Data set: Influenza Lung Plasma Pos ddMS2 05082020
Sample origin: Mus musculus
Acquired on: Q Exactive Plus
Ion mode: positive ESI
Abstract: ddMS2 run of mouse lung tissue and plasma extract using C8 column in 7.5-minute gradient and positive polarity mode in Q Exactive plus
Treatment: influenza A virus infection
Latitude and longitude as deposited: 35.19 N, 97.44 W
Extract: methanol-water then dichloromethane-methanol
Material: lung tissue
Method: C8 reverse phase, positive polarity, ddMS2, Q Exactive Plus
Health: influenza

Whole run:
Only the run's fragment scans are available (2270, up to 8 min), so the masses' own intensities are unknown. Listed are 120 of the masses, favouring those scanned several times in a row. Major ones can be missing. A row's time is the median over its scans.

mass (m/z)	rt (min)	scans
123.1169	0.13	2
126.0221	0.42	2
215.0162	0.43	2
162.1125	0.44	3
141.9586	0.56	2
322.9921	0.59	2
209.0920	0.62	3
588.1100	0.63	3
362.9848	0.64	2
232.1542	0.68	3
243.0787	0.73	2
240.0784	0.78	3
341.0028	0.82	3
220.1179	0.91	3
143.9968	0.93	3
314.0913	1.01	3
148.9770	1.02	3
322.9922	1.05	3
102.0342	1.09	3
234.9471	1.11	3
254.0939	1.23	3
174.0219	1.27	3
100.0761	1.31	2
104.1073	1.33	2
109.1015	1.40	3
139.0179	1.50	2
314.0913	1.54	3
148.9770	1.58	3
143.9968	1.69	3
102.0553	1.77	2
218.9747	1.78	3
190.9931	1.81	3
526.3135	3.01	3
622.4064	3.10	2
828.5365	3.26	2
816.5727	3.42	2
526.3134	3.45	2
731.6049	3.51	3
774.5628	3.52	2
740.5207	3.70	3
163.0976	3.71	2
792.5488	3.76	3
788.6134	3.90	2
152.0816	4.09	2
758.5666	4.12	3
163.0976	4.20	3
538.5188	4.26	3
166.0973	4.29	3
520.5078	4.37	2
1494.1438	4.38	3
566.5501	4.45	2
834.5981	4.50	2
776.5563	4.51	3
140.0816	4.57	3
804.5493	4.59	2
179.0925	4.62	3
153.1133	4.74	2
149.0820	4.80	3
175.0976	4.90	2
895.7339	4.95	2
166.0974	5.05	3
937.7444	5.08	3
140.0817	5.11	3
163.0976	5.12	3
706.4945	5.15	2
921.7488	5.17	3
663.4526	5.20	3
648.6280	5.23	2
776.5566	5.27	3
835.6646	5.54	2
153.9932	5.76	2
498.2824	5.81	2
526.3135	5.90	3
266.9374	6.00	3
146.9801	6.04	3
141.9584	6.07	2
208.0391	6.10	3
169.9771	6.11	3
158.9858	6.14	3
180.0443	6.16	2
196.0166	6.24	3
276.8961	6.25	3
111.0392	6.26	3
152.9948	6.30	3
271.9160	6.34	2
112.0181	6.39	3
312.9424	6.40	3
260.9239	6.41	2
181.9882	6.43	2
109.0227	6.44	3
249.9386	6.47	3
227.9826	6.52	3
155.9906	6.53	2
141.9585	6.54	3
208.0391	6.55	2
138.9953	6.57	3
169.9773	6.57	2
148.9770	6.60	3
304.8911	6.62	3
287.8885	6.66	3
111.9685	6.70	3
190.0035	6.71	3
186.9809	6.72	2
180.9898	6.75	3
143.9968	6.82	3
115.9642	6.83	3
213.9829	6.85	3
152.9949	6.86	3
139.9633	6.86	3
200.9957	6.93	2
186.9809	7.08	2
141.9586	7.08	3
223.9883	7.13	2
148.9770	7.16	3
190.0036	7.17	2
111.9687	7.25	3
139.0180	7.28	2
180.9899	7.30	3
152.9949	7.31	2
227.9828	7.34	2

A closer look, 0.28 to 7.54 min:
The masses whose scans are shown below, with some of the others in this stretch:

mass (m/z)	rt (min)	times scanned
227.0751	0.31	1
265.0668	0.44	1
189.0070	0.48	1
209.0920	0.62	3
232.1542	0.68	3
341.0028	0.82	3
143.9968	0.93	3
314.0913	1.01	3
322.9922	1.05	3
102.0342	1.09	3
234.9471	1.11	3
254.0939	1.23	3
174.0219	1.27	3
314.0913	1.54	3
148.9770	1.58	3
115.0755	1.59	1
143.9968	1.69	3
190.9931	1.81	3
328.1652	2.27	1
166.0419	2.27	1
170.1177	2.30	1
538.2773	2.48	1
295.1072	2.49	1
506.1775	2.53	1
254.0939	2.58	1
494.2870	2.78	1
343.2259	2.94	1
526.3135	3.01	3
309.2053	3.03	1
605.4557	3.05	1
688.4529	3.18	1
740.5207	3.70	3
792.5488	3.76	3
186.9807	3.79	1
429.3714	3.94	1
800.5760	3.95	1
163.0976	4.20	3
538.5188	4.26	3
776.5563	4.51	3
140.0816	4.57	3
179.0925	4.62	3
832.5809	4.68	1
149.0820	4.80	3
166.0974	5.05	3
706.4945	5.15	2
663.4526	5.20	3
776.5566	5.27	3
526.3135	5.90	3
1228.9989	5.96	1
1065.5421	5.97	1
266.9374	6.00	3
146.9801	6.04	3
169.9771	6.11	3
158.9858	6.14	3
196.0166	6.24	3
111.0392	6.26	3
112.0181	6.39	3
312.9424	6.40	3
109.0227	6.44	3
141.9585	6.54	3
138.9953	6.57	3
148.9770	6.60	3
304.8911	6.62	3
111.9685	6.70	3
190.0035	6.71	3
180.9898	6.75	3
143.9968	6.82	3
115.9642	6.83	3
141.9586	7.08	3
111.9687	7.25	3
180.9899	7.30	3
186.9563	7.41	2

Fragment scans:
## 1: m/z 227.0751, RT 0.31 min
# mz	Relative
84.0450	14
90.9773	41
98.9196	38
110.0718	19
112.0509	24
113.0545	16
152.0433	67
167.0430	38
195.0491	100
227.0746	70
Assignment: Precursor loses CH4O to 195.0491, C2H5NO2 to 152.0433. Low-mass fragments fit 112.0509 C4H6N3O+.

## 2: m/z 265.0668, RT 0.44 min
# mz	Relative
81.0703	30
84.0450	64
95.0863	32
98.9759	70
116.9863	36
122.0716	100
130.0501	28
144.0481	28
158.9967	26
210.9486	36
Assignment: Low-mass fragments fit 130.0501 C5H8NO3+, 95.0863 C7H11+, 81.0703 C6H9+.

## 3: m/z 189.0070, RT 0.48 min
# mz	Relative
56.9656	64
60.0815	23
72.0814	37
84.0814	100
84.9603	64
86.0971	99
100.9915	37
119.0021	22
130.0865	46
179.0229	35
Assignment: Reads as calcium adduct ion (CaC5H9O5+). This scan alone may not settle the call. Estimated probability 0.95.

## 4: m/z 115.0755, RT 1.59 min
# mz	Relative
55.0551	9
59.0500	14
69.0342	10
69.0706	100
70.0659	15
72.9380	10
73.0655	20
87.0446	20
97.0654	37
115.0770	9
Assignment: Precursor loses H2O to 97.0654, C2H4 to 87.0446, C2H2O to 73.0655, CH2O2 to 69.0706. Low-mass fragments fit 97.0654 C6H9O+, 87.0446 C4H7O2+, 73.0655 C4H9O+, 70.0659 C4H8N+, 69.0706 C5H9+, 69.0342 C4H5O+, 59.0500 C3H7O+, 55.0551 C4H7+.

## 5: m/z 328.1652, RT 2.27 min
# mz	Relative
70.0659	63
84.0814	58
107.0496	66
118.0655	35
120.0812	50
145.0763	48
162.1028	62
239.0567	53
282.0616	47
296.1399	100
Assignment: Precursor loses CH4O to 296.1399. Tentative formulas, best first: C18H22N3O3+, score 0.60. Top candidate: [M+H]+ of C18H21N3O3. Assuming C18H22N3O3+: assigned product ions: 296.1399 C17H18N3O2+, 162.1028 C9H12N3+, 145.0763 C9H9N2+, 120.0812 C8H10N+, 118.0655 C8H8N+, 107.0496 C7H7O+, 84.0814 C5H10N+, 70.0659 C4H8N+.

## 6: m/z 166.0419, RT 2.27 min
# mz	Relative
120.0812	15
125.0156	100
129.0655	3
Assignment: Tentative formulas, best first: C9H9ClN+, score 0.74. Top candidate: [M+H]+ of C9H8ClN.

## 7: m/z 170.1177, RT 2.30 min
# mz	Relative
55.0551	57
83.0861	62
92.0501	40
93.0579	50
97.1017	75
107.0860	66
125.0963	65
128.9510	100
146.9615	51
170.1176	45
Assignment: Composition C9H16NO2+; not identified further. Estimated probability 0.99.
Annotated peaks:
  m/z 170.1176 precursor
  m/z 125.0963 C8H13O+ (CH3NO lost)
  m/z 107.0860 C8H11+ (CH5NO2 lost)
  m/z 97.1017 C7H13+ (C2H3NO2 lost)
  m/z 93.0579 C6H7N+•
  m/z 92.0501 C6H6N+
  m/z 83.0861 C6H11+ (C3H5NO2 lost)
  m/z 55.0551 C4H7+

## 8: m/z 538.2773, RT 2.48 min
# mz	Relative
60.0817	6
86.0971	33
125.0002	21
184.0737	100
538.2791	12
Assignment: Low-mass fragments fit 86.0971 C5H12N+, 60.0817 C3H10N+.

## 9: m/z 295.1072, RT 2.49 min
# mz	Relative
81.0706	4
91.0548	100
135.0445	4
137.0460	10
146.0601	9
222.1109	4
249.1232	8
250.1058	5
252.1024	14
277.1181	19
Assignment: Tentative composition C17H15N2O3+. This ion alone may not settle the call. Estimated probability 0.56.
Annotated peaks:
  m/z 252.1024 C16H14NO2+ (HNCO lost)
  m/z 146.0601 C9H8NO+
  m/z 91.0548 C7H7+

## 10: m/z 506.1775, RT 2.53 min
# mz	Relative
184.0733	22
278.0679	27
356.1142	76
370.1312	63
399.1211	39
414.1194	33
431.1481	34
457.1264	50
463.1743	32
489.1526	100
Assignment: Precursor loses NH3 to 489.1526, HNCO to 463.1743, C2H5NO2 to 431.1481. Tentative formulas, best first: C24H32N3O5S2+, score 0.38; C26H29NNaO8+, score 0.33; C23H28N3O10+, score 0.19.

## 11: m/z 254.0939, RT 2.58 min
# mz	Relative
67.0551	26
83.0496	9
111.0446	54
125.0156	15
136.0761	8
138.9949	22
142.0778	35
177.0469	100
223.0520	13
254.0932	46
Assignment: Tentative composition C13H17ClNO2+. Estimated probability 0.57.
Annotated peaks:
  m/z 254.0932 precursor
  m/z 177.0469 C11H10Cl+ (C2H7NO2 lost)
  m/z 142.0778 C11H10+•
  m/z 138.9949 C7H4ClO+
  m/z 136.0761 C8H10NO+
  m/z 125.0156 C7H6Cl+
  m/z 111.0446 C6H7O2+
  m/z 83.0496 C5H7O+
  m/z 67.0551 C5H7+

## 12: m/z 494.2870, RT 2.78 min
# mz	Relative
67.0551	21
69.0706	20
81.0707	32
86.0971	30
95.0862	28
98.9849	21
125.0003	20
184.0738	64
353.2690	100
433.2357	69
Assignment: Tentative composition C23H45NO8P+. Estimated probability 0.89. Likely class: Glycerophospholipids.
Annotated peaks:
  m/z 433.2357 C21H38O7P+ (C2H7NO lost)
  m/z 353.2690 C21H37O4+
  m/z 184.0738 C5H15NO4P+
  m/z 125.0003 C2H6O4P+
  m/z 98.9849 H4O4P+
  m/z 95.0862 C7H11+
  m/z 86.0971 C5H12N+
  m/z 81.0707 C6H9+
  m/z 69.0706 C5H9+
  m/z 67.0551 C5H7+

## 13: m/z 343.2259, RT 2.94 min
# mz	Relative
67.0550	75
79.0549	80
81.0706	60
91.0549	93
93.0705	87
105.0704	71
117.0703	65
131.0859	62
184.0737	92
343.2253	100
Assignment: Low-mass fragments fit 131.0859 C10H11+, 117.0703 C9H9+, 105.0704 C8H9+, 93.0705 C7H9+, 91.0549 C7H7+, 81.0706 C6H9+, 79.0549 C6H7+, 67.0550 C5H7+. Commonly read as 91.0549 (benzyl or tropylium), though other structures fit.

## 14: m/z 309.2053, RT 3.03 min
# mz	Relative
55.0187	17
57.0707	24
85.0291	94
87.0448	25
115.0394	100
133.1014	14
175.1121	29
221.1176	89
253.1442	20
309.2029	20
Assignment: C18H29O4+; most likely C18H28O4 as [M+H]+. No structure assigned. Estimated probability 0.83.
Annotated peaks:
  m/z 253.1442 C14H21O4+ (C4H8 lost)
  m/z 221.1176 C13H17O3+ (C5H12O lost)
  m/z 175.1121 C12H15O+
  m/z 133.1014 C10H13+
  m/z 115.0394 C5H7O3+
  m/z 87.0448 C4H7O2+
  m/z 85.0291 C4H5O2+
  m/z 57.0707 C4H9+
  m/z 55.0187 C3H3O+

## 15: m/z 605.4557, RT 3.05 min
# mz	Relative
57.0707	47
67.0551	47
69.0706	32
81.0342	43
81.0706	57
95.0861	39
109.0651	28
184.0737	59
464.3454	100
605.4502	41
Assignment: Low-mass fragments fit 109.0651 C7H9O+, 95.0861 C7H11+, 81.0706 C6H9+, 81.0342 C5H5O+, 69.0706 C5H9+, 67.0551 C5H7+, 57.0707 C4H9+.

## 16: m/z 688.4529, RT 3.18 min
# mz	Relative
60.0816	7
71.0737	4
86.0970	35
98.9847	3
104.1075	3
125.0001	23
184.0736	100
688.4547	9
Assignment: Tentative composition C36H67NO9P+. Estimated probability 0.88. Likely class: Glycerophospholipids.
Annotated peaks:
  m/z 688.4547 precursor
  m/z 184.0736 C5H15NO4P+
  m/z 125.0001 C2H6O4P+
  m/z 86.0970 C5H12N+
  m/z 60.0816 C3H10N+

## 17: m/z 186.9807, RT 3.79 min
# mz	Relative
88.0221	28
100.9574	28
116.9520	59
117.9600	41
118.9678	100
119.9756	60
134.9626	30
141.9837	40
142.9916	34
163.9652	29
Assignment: Likely inorganic or metal-containing ion. Estimated probability 0.80.

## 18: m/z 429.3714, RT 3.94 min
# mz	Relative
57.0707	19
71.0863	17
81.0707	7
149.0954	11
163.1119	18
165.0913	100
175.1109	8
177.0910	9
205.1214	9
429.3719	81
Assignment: Tentative formulas, best first: C29H49O2+, score 0.72. Assuming C29H49O2+: fragment formulas: 177.0910 C11H13O2+, 165.0913 C10H13O2+, 163.1119 C11H15O+, 81.0707 C6H9+, 71.0863 C5H11+, 57.0707 C4H9+.

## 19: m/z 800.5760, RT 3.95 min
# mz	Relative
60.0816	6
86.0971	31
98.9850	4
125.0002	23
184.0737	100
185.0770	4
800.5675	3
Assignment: Tentative composition C44H83NO9P+. Estimated probability 0.88. Likely class: Glycerophospholipids.
Annotated peaks:
  m/z 184.0737 C5H15NO4P+
  m/z 125.0002 C2H6O4P+
  m/z 86.0971 C5H12N+
  m/z 60.0816 C3H10N+

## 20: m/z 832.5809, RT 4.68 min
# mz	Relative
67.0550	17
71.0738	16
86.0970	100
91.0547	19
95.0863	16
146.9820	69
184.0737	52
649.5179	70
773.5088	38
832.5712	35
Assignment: Tentative composition C46H84NNaO8P+. Estimated probability 0.57. Likely class: Glycerophospholipids.
Annotated peaks:
  m/z 146.9820 C2H5NaO4P+
  m/z 95.0863 C7H11+
  m/z 91.0547 C7H7+
  m/z 86.0970 C5H12N+
  m/z 67.0550 C5H7+

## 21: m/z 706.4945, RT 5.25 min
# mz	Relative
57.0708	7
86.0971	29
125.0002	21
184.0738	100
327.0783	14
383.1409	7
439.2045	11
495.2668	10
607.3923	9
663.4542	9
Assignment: Low-mass fragments fit 86.0971 C5H12N+, 57.0708 C4H9+.

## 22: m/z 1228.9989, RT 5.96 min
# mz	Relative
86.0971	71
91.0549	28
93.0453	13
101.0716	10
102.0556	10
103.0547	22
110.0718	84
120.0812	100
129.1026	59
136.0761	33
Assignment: Low-mass fragments fit 136.0761 C8H10NO+, 120.0812 C8H10N+, 110.0718 C5H8N3+, 103.0547 C8H7+, 102.0556 C4H8NO2+, 101.0716 C4H9N2O+, 93.0453 C5H5N2+, 91.0549 C7H7+, 86.0971 C5H12N+. Commonly read as 136.0761 (tyrosine immonium), 120.0812 (phenylalanine immonium), 110.0718 (histidine immonium), though other structures fit.

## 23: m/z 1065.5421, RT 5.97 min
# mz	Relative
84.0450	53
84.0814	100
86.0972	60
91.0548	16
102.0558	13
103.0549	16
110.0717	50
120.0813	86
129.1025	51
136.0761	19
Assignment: A weak lead: LPS 18:2, C24H44NO9P, [2M+Na]+. This ion alone may not settle the call. Estimated probability 0.59.
Annotated peaks:
  m/z 136.0761 C8H10NO+
  m/z 129.1025 C6H13N2O+
  m/z 120.0813 C8H10N+
  m/z 103.0549 C8H7+
  m/z 102.0558 C4H8NO2+
  m/z 91.0548 C7H7+
  m/z 86.0972 C5H12N+
  m/z 84.0814 C5H10N+
  m/z 84.0450 C4H6NO+

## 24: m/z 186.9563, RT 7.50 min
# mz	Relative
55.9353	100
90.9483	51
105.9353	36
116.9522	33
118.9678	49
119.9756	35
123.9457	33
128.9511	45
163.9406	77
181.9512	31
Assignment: Likely inorganic or metal-containing ion. Estimated probability 0.80.

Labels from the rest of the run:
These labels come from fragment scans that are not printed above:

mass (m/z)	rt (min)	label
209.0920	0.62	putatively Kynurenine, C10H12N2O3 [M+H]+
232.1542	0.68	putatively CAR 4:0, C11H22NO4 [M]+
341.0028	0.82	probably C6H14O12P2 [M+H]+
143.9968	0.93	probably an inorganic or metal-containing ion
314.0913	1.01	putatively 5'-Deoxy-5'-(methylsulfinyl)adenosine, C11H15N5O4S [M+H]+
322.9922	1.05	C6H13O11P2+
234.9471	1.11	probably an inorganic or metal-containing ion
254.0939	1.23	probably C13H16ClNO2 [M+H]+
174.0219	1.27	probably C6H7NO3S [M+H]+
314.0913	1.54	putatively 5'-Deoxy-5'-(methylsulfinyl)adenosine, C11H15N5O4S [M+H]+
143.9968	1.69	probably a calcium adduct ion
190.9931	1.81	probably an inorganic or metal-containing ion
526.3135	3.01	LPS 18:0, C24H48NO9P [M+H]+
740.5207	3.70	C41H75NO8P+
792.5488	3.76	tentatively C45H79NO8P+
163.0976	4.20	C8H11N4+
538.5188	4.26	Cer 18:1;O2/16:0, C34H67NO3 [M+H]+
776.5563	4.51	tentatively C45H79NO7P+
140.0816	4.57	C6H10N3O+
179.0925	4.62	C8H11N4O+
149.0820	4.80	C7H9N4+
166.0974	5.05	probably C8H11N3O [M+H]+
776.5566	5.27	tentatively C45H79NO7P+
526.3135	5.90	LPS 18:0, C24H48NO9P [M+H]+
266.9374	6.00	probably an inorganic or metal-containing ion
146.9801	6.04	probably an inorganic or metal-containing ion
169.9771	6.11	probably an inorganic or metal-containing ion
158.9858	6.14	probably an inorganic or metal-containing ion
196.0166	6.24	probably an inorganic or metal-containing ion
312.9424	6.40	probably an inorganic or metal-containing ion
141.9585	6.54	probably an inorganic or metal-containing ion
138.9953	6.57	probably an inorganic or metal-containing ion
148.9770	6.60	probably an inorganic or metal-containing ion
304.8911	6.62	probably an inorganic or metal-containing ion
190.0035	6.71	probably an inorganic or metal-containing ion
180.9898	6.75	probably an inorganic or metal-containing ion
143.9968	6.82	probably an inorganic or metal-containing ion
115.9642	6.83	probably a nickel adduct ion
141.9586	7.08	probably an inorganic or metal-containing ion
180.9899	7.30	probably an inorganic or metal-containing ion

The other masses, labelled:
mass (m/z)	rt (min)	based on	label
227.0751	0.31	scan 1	not assigned
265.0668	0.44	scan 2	not assigned
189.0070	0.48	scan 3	probably a calcium adduct ion
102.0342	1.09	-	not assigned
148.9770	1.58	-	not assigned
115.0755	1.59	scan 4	not assigned
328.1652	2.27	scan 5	not assigned
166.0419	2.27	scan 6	not assigned
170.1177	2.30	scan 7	C9H16NO2+
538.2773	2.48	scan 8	not assigned
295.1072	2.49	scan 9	tentatively C17H15N2O3+
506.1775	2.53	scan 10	not assigned
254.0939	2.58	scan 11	tentatively C13H17ClNO2+
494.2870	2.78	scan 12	tentatively C23H45NO8P+
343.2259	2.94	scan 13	not assigned
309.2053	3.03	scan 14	probably C18H28O4 [M+H]+
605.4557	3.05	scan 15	not assigned
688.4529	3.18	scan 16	tentatively C36H67NO9P+
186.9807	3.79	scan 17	probably an inorganic or metal-containing ion
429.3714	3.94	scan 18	not assigned
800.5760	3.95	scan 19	tentatively C44H83NO9P+
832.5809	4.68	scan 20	tentatively C46H84NNaO8P+
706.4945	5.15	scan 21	not assigned
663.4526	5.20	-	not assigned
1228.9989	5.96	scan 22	not assigned
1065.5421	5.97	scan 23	tentatively LPS 18:2, C24H44NO9P [2M+Na]+
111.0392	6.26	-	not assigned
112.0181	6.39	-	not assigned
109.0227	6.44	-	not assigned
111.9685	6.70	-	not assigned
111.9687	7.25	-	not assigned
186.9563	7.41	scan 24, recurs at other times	probably an inorganic or metal-containing ion (perhaps background, or a peak's tail)